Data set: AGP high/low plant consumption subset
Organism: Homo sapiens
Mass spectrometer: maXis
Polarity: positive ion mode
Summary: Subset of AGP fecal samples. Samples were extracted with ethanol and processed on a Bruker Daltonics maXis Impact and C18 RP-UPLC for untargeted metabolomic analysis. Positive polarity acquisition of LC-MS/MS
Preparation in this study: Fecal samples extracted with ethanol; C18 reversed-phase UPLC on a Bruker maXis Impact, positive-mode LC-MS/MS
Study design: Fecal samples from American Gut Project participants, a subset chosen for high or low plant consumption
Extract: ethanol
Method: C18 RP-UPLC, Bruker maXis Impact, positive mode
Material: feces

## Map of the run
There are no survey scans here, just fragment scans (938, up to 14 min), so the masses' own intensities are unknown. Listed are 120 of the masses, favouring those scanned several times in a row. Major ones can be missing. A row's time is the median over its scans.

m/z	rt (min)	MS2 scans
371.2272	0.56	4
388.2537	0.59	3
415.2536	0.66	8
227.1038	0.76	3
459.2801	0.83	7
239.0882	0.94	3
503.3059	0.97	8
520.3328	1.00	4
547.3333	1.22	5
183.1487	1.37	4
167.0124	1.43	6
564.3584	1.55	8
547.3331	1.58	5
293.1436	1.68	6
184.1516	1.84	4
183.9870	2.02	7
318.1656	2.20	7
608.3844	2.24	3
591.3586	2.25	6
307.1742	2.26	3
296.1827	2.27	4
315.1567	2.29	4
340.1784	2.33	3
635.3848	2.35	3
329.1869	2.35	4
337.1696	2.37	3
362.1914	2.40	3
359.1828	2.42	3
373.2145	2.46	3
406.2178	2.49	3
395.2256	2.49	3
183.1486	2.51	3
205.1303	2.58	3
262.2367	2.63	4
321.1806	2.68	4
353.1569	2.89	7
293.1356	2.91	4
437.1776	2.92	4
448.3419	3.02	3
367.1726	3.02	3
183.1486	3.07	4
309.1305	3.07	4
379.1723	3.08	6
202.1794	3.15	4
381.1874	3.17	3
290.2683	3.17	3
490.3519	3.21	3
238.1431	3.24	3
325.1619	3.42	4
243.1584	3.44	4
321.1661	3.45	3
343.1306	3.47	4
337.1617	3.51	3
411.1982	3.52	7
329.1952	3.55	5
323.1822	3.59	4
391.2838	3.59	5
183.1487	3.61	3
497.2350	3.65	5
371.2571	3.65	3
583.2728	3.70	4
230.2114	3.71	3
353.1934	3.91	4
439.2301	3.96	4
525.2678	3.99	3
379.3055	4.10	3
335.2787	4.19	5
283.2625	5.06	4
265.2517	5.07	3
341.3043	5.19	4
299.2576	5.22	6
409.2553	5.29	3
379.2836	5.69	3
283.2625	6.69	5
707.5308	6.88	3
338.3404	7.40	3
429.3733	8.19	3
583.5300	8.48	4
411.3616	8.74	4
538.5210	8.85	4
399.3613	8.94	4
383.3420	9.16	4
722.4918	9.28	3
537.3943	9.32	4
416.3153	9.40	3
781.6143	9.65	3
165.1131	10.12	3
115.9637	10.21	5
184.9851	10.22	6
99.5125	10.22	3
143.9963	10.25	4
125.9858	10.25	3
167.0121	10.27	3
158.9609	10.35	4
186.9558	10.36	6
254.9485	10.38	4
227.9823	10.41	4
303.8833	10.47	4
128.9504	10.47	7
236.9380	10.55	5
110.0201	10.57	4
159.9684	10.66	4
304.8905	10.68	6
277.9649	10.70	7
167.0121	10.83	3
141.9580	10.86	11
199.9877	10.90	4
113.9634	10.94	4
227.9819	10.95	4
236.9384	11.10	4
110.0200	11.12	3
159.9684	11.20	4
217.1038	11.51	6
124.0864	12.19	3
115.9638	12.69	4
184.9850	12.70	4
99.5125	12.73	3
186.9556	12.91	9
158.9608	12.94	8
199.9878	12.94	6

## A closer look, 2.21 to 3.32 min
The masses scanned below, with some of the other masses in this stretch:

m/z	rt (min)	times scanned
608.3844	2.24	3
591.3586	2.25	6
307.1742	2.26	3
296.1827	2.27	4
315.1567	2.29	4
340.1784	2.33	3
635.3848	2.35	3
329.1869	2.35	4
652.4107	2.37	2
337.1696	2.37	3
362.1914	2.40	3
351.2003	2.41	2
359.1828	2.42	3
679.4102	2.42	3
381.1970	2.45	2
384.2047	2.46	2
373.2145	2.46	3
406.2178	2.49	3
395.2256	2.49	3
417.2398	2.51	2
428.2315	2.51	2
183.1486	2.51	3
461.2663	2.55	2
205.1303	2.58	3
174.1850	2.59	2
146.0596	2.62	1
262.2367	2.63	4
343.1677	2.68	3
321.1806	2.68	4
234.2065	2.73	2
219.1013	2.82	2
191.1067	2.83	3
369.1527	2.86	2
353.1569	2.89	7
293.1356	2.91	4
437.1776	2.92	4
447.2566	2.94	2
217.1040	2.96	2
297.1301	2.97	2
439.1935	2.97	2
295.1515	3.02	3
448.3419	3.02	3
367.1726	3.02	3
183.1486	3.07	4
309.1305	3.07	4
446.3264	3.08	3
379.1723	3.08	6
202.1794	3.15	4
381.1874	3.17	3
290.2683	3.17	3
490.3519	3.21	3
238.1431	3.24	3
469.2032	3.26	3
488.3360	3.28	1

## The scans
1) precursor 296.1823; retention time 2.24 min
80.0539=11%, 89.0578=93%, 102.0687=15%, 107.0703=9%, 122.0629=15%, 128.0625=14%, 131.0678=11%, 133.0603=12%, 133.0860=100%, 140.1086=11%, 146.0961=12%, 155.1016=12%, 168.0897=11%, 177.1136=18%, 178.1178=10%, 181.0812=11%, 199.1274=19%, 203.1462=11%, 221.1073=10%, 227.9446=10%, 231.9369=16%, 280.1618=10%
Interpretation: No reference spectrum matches. No formula scored well. Fragments with one fitting formula: 133.0860 C6H13O3+, 107.0703 C4H11O3+. Possible markers: 133.0860 (polyethylene glycol unit).

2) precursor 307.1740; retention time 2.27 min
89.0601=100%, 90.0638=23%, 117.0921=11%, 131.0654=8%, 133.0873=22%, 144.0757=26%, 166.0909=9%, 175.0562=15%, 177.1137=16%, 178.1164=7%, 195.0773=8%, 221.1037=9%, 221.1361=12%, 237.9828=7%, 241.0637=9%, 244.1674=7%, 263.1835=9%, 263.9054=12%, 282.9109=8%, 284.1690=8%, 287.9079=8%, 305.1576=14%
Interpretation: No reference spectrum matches. No formula scored well. Fragments with one fitting formula: 144.0757 C5H10N3O2+, 89.0601 C4H9O2+. Possible markers: 89.0601 (polyethylene glycol unit).

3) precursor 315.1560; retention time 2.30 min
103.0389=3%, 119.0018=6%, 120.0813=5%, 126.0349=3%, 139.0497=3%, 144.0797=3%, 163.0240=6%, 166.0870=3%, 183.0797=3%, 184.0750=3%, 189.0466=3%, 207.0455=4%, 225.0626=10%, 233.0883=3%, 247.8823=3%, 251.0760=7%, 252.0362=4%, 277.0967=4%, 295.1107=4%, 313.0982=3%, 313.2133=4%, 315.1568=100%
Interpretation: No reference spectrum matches. No formula scored well. Fragments with one fitting formula: 144.0797 C10H10N+, 139.0497 C6H7N2O2+, 120.0813 C8H10N+, 103.0389 C4H7O3+. Possible markers: 120.0813 (phenylalanine immonium).

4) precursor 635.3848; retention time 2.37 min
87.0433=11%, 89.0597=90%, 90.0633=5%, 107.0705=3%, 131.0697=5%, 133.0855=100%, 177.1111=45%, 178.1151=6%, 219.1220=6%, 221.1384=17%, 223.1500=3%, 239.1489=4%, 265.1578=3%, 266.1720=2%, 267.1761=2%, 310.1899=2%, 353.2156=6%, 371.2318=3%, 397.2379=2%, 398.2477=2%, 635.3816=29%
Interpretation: [M+H]+ of C28H58O15, probably HO-PEG14-OH, OCCOCCOCCOCCOCCOCCOCCOCCOCCOCCOCCOCCOCCOCCO. Estimated probability 0.80.
Candidates for C28H58O15 [M+H]+, with the chance of each:
0.80 HO-PEG14-OH, OCCOCCOCCOCCOCCOCCOCCOCCOCCOCCOCCOCCOCCOCCO
0.20 not listed
Peak formulas, by exact mass:
87.0433 = C4H7O2+
89.0597 = C4H9O2+ (piece *CCOCCO)
131.0697 = C6H11O3+
133.0855 = C6H13O3+ (piece *CCOCCOCCO)
177.1111 = C8H17O4+ (piece *CCOCCOCCOCCO)
219.1220 = C10H19O5+
221.1384 = C10H21O5+ (piece *CCOCCOCCOCCOCCO)
239.1489 = C10H23O6+ (piece *OCCOCCOCCOCCOCCO)
353.2156 = C16H33O8+ (piece *CCOCCOCCOCCOCCOCCOCCOCCO)
635.3816 = precursor

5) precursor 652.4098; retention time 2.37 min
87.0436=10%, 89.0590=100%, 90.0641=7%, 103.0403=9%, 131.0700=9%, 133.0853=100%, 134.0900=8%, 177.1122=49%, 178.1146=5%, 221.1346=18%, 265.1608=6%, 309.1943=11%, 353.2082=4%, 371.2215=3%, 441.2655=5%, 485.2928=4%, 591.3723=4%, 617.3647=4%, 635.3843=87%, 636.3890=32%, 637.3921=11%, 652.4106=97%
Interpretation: Appears at about the same time as scan 4, and the two masses fit one molecule, C28H58O15, as [M+H]+ there and [M+NH4]+ here. Formula C28H58O15, ion [M+NH4]+. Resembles HO-PEG14-OH (OCCOCCOCCOCCOCCOCCOCCOCCOCCOCCOCCOCCOCCOCCO) but not peak for peak; possibly an isomer.
Peak formulas, by exact mass:
87.0436 = C4H7O2+
89.0590 = C4H9O2+
131.0700 = C6H11O3+
133.0853 = C6H13O3+
177.1122 = C8H17O4+
309.1943 = C17H27NO4+•
652.4106 = precursor

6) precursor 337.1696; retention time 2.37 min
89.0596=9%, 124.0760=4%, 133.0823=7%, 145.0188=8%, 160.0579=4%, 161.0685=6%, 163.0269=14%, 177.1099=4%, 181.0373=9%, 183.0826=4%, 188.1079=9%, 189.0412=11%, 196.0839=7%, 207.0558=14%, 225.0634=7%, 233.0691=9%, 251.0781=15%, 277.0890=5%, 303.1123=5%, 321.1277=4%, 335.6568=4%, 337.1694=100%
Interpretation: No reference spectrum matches. No formula scored well. Fragments with one fitting formula: 124.0760 C7H10NO+, 89.0596 C4H9O2+. Possible markers: 89.0596 (polyethylene glycol unit).

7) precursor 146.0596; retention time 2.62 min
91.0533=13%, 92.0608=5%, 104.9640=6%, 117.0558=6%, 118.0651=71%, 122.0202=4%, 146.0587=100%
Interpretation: The ion is C9H8NO+. Estimated probability 1.00.
Peak formulas, by exact mass:
91.0533 = C7H7+ (C2HNO lost)
118.0651 = C8H8N+ (CO lost)
146.0587 = precursor

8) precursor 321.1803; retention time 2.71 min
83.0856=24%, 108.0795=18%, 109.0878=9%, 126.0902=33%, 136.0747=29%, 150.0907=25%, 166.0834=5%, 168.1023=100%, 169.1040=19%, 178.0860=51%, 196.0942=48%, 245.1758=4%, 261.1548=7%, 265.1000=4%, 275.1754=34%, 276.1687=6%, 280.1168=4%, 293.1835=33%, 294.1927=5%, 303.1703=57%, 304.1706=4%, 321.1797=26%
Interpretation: Likely formula C17H24N2O4 ([M+H]+, ion C17H25N2O4+). Estimated probability 0.89.
Peak formulas, by exact mass:
83.0856 = C6H11+
108.0795 = C7H10N+
126.0902 = C7H12NO+
136.0747 = C8H10NO+
150.0907 = C9H12NO+
168.1023 = C9H14NO2+
178.0860 = C10H12NO2+
275.1754 = C16H23N2O2+ (CH2O2 lost)
303.1703 = C17H23N2O3+ (H2O lost)
321.1797 = precursor

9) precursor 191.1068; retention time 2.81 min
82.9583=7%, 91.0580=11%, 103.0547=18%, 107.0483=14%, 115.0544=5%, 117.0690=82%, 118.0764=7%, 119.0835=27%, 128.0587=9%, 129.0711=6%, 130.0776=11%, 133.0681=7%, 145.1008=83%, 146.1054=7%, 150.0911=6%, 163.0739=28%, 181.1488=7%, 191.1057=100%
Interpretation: The ion is C12H15O2+. Possibly formed in the source. Estimated probability 0.94.
Peak formulas, by exact mass:
103.0547 = C8H7+ (C4H8O2 lost)
107.0483 = C7H7O+ (C5H8O lost)
115.0544 = C9H7+ (C3H8O2 lost)
117.0690 = C9H9+ (C3H6O2 lost)
130.0776 = C10H10+•
145.1008 = C11H13+ (CH2O2 lost)
191.1057 = precursor

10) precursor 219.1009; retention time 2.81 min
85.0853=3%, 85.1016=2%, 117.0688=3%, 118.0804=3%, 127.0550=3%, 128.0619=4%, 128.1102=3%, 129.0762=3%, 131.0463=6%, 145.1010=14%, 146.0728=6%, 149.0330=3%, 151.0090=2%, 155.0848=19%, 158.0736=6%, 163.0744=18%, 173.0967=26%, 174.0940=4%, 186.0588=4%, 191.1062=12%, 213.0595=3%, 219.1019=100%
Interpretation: The ion is C13H15O3+. Estimated probability 1.00.
Peak formulas, by exact mass:
117.0688 = C9H9+
128.0619 = C10H8+•
145.1010 = C11H13+ (C2H2O3 lost)
146.0728 = C10H10O+•
155.0848 = C12H11+ (CH2O2 + H2O lost)
163.0744 = C10H11O2+ (C3H4O lost)
173.0967 = C12H13O+ (CH2O2 lost)
191.1062 = C12H15O2+ (CO lost)
219.1019 = precursor

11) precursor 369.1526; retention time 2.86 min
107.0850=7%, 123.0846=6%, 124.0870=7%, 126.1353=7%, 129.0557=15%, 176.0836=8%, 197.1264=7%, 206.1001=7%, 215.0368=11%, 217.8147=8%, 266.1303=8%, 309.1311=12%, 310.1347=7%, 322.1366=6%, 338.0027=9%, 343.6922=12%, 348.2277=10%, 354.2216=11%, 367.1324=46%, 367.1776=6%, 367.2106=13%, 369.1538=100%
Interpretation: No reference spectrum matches. No formula scored well. Losses from the precursor: C2H4O2 to 309.1311. Fragments with one fitting formula: 107.0850 C8H11+.

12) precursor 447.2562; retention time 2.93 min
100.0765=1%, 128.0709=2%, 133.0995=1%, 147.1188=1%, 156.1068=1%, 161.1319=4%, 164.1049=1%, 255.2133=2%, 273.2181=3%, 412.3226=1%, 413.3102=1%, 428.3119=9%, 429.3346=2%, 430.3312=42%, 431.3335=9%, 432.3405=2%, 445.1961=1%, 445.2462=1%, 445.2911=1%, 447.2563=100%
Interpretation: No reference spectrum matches. No formula scored well. Fragments with one fitting formula: 161.1319 C12H17+, 128.0709 C6H10NO2+.

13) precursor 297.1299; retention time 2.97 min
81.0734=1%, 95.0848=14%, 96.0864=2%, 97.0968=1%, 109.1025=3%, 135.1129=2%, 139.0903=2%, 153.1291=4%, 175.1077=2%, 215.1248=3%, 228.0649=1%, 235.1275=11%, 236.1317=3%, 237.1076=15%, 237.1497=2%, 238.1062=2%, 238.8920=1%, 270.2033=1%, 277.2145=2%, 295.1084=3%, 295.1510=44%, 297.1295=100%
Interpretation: The ion is C13H22NaO6+. This scan alone may not settle the call.

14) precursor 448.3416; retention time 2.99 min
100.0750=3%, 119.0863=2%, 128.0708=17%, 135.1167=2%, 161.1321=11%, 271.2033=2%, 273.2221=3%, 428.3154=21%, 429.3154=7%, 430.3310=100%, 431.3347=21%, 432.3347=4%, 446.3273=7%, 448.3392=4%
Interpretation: The ion is C27H46NO4+. Estimated probability 1.00. Class: Steroids and steroid derivatives.
Peak formulas, by exact mass:
128.0708 = C6H10NO2+
161.1321 = C12H17+
430.3310 = C27H44NO3+ (H2O lost)
448.3392 = precursor

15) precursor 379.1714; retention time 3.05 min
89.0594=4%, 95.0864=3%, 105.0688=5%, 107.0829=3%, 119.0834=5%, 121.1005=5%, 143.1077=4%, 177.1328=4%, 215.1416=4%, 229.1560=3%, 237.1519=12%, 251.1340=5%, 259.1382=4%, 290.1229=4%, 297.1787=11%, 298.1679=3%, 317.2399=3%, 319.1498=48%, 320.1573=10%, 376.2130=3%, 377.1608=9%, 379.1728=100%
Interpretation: Likely formula C18H28O7 ([M+Na]+, ion C18H28NaO7+). Estimated probability 0.91. Class: Carboxylic acids and derivatives. This scan alone may not settle the call.
Peak formulas, by exact mass:
89.0594 = C4H9O2+
105.0688 = C8H9+
121.1005 = C9H13+
215.1416 = C15H19O+
229.1560 = C14H22NaO+
319.1498 = C16H24NaO5+ (C2H4O2 lost)
320.1573 = C16H25NaO5+•
379.1728 = precursor

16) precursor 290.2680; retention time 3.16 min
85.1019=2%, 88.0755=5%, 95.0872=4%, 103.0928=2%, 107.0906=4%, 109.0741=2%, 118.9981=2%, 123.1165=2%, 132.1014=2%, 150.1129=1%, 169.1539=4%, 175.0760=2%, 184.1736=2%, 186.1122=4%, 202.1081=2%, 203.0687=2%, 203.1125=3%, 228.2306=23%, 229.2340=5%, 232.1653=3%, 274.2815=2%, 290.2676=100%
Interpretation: Best ion formula, uncertain: C16H36NO3+. Estimated probability 0.84.
Peak formulas, by exact mass:
85.1019 = C6H13+
88.0755 = C4H10NO+
123.1165 = C9H15+
132.1014 = C6H14NO2+
150.1129 = C6H16NO3+
228.2306 = C14H30NO+ (C2H6O2 lost)
290.2676 = precursor

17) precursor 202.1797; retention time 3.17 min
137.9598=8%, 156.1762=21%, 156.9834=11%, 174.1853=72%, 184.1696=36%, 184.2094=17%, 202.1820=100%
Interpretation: Likely formula C11H23NO2 ([M+H]+, ion C11H24NO2+). This scan alone may not settle the call. Estimated probability 0.88.
Peak formulas, by exact mass:
174.1853 = C10H24NO+ (CO lost)
184.1696 = C11H22NO+ (H2O lost)
202.1820 = precursor

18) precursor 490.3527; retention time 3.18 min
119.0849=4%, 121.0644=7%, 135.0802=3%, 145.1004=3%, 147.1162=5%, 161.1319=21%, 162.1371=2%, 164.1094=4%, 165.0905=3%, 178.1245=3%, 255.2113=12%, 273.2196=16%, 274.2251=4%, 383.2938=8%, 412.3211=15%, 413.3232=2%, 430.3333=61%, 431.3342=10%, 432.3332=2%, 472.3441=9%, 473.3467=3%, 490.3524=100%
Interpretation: Likely formula C29H47NO5 ([M+H]+, ion C29H48NO5+). Estimated probability 0.93.
Candidates for C29H47NO5 [M+H]+, with the chance of each:
0.15 CC(=O)OC1CC(CO)CNC12OC1CC3C4CCC5CC(O)CCC5(C)C4CCC3(C)C1C2C (in silico)
0.03 CC(=O)OC1CCC2(C)C(CCC3C2CCC2(C)C3CC3OC4(NCC(CO)CC4O)C(C)C32)C1 (in silico)
0.82 not listed
Peak formulas, by exact mass:
119.0849 = C9H11+
121.0644 = C8H9O+
135.0802 = C9H11O+
145.1004 = C11H13+
147.1162 = C11H15+
161.1319 = C12H17+
165.0905 = C10H13O2+
255.2113 = C19H27+
273.2196 = C19H29O+
383.2938 = C26H39O2+
412.3211 = C27H42NO2+ (C2H6O3 lost)
490.3524 = precursor

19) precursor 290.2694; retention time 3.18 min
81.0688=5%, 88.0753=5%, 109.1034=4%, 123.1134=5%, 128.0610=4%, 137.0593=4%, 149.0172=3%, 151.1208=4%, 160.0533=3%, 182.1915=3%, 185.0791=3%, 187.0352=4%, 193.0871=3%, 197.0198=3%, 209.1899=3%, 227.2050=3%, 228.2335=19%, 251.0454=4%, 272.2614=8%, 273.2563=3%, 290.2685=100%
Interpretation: Best ion formula, uncertain: C16H36NO3+. This scan alone may not settle the call.

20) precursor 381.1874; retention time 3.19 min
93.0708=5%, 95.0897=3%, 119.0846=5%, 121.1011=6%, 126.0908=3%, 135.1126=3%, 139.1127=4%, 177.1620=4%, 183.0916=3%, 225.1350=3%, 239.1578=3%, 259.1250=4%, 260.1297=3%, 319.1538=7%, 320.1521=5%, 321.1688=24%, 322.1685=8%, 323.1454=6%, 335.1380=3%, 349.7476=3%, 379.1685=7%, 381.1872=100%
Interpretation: The ion is C18H30NaO7+. This scan alone may not settle the call.

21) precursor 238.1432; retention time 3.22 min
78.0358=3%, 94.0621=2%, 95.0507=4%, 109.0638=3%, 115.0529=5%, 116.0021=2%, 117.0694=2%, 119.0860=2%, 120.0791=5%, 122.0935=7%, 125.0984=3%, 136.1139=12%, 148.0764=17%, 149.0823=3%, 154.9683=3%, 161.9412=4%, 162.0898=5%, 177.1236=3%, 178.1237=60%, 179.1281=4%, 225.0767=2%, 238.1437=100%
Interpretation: The ion is C13H20NO3+. This scan alone may not settle the call.

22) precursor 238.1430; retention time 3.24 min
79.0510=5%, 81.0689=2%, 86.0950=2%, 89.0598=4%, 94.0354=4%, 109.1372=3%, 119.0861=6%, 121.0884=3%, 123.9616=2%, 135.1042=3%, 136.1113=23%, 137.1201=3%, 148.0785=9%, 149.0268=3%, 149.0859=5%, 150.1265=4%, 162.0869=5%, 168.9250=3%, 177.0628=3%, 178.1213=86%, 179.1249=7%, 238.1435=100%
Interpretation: Likely formula C13H19NO3 ([M+H]+, ion C13H20NO3+). Estimated probability 0.86.
Peak formulas, by exact mass:
119.0861 = C9H11+
136.1113 = C9H14N+
150.1265 = C10H16N+ (C3H4O3 lost)
178.1213 = C11H16NO+ (C2H4O2 lost)
238.1435 = precursor

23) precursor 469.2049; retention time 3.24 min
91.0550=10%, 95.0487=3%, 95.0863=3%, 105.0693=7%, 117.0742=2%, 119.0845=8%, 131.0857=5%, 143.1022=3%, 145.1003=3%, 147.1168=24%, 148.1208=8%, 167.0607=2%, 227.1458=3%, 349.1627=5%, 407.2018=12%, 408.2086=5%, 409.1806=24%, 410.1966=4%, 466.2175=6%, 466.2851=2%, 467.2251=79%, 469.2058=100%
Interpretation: Best ion formula, uncertain: C21H34NaO10+. Another ion of the same compound would help confirm this.

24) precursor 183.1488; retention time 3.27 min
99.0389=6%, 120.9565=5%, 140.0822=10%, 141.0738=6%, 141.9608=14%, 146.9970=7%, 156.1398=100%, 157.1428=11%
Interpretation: The ion is C10H19N2O+. This scan alone may not settle the call.

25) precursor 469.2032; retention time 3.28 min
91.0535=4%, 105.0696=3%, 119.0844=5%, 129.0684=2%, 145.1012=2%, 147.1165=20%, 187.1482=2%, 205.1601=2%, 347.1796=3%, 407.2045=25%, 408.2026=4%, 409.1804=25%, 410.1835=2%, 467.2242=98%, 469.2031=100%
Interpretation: Best ion formula, uncertain: C21H34NaO10+. Another ion of the same compound would help confirm this.

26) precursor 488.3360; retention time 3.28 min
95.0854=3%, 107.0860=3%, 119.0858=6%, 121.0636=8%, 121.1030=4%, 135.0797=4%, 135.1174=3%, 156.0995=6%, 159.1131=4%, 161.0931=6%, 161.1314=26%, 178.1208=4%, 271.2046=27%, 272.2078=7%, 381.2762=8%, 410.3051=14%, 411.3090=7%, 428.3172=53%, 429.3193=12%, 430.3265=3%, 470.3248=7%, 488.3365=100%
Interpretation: Likely formula C29H45NO5 ([M+H]+, ion C29H46NO5+). Estimated probability 0.93.
Peak formulas, by exact mass:
95.0854 = C7H11+
107.0860 = C8H11+
119.0858 = C9H11+
121.0636 = C8H9O+
135.0797 = C9H11O+
135.1174 = C10H15+
161.1314 = C12H17+
271.2046 = C19H27O+
381.2762 = C26H37O2+
410.3051 = C27H40NO2+ (C2H6O3 lost)
428.3172 = C27H42NO3+ (C2H4O2 lost)
470.3248 = C29H44NO4+ (H2O lost)
488.3365 = precursor

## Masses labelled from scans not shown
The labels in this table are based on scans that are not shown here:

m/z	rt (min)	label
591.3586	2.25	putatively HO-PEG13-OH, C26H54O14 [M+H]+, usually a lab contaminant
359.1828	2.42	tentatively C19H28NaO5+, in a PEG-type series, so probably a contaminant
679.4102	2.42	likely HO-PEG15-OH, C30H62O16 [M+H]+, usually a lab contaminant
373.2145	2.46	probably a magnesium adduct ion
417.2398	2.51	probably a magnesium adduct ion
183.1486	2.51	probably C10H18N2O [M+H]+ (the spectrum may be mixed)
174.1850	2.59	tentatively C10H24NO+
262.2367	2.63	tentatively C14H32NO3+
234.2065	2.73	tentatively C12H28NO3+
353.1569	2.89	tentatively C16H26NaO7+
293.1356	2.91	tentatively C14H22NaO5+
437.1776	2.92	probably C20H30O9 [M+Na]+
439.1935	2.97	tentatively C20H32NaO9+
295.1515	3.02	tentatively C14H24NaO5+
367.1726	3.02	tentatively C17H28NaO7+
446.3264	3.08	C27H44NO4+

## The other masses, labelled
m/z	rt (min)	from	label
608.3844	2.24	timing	probably [M+NH4]+ of the molecule that gives 591.3586 (putatively HO-PEG13-OH), usually a lab contaminant
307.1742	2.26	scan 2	unlabelled
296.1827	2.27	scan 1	unlabelled
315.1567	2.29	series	probably an ethoxylated polymer, one of a series 44.026 Da apart in neutral mass
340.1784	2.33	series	probably an ethoxylated polymer, one of a series 44.026 Da apart in neutral mass
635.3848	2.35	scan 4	likely HO-PEG14-OH, C28H58O15 [M+H]+, usually a lab contaminant
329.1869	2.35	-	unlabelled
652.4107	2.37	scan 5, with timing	probably [M+NH4]+ of the molecule that gives 635.3848 (likely HO-PEG14-OH), usually a lab contaminant
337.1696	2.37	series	probably an ethoxylated polymer, one of a series 44.026 Da apart in neutral mass
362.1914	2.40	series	probably an ethoxylated polymer, one of a series 44.026 Da apart in neutral mass
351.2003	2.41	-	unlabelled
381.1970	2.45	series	probably an ethoxylated polymer, one of a series 44.026 Da apart in neutral mass
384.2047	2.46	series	probably an ethoxylated polymer, one of a series 44.026 Da apart in neutral mass
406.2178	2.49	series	probably an ethoxylated polymer, one of a series 44.026 Da apart in neutral mass
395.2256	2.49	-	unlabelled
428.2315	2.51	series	probably an ethoxylated polymer, one of a series 44.026 Da apart in neutral mass
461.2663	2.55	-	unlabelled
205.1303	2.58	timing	probably [M+Na]+ of the molecule that gives 183.1486 (C10H18N2O)
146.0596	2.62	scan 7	C9H8NO+
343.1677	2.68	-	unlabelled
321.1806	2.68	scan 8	probably C17H24N2O4 [M+H]+
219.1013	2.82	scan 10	C13H15O3+
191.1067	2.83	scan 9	probably C12H15O2+
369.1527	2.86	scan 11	unlabelled
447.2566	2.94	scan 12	unlabelled
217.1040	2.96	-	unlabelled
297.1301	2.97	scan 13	probably C13H22NaO6+
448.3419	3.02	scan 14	C27H46NO4+
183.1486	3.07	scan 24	probably C10H19N2O+
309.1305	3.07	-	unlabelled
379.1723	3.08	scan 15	probably C18H28O7 [M+Na]+
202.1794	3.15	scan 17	probably C11H23NO2 [M+H]+
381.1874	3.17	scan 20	probably C18H30NaO7+
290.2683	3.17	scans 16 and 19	tentatively C16H36NO3+
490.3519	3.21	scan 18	probably C29H47NO5 [M+H]+
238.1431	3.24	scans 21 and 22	probably C13H19NO3 [M+H]+
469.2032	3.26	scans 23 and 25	tentatively C21H34NaO10+
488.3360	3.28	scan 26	probably C29H45NO5 [M+H]+

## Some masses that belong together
- At 2.25 min, 2 masses probably come from one molecule, putatively HO-PEG13-OH (C26H54O14), usually a lab contaminant: 591.3586 [M+H]+ and 608.3844 [M+NH4]+.
- At 2.35 min, 2 masses probably come from one molecule, likely HO-PEG14-OH (C28H58O15), usually a lab contaminant: 635.3848 [M+H]+ and 652.4107 [M+NH4]+.
- At 2.51 min, 2 masses probably come from one molecule, C10H18N2O: 183.1486 [M+H]+ and 205.1303 [M+Na]+.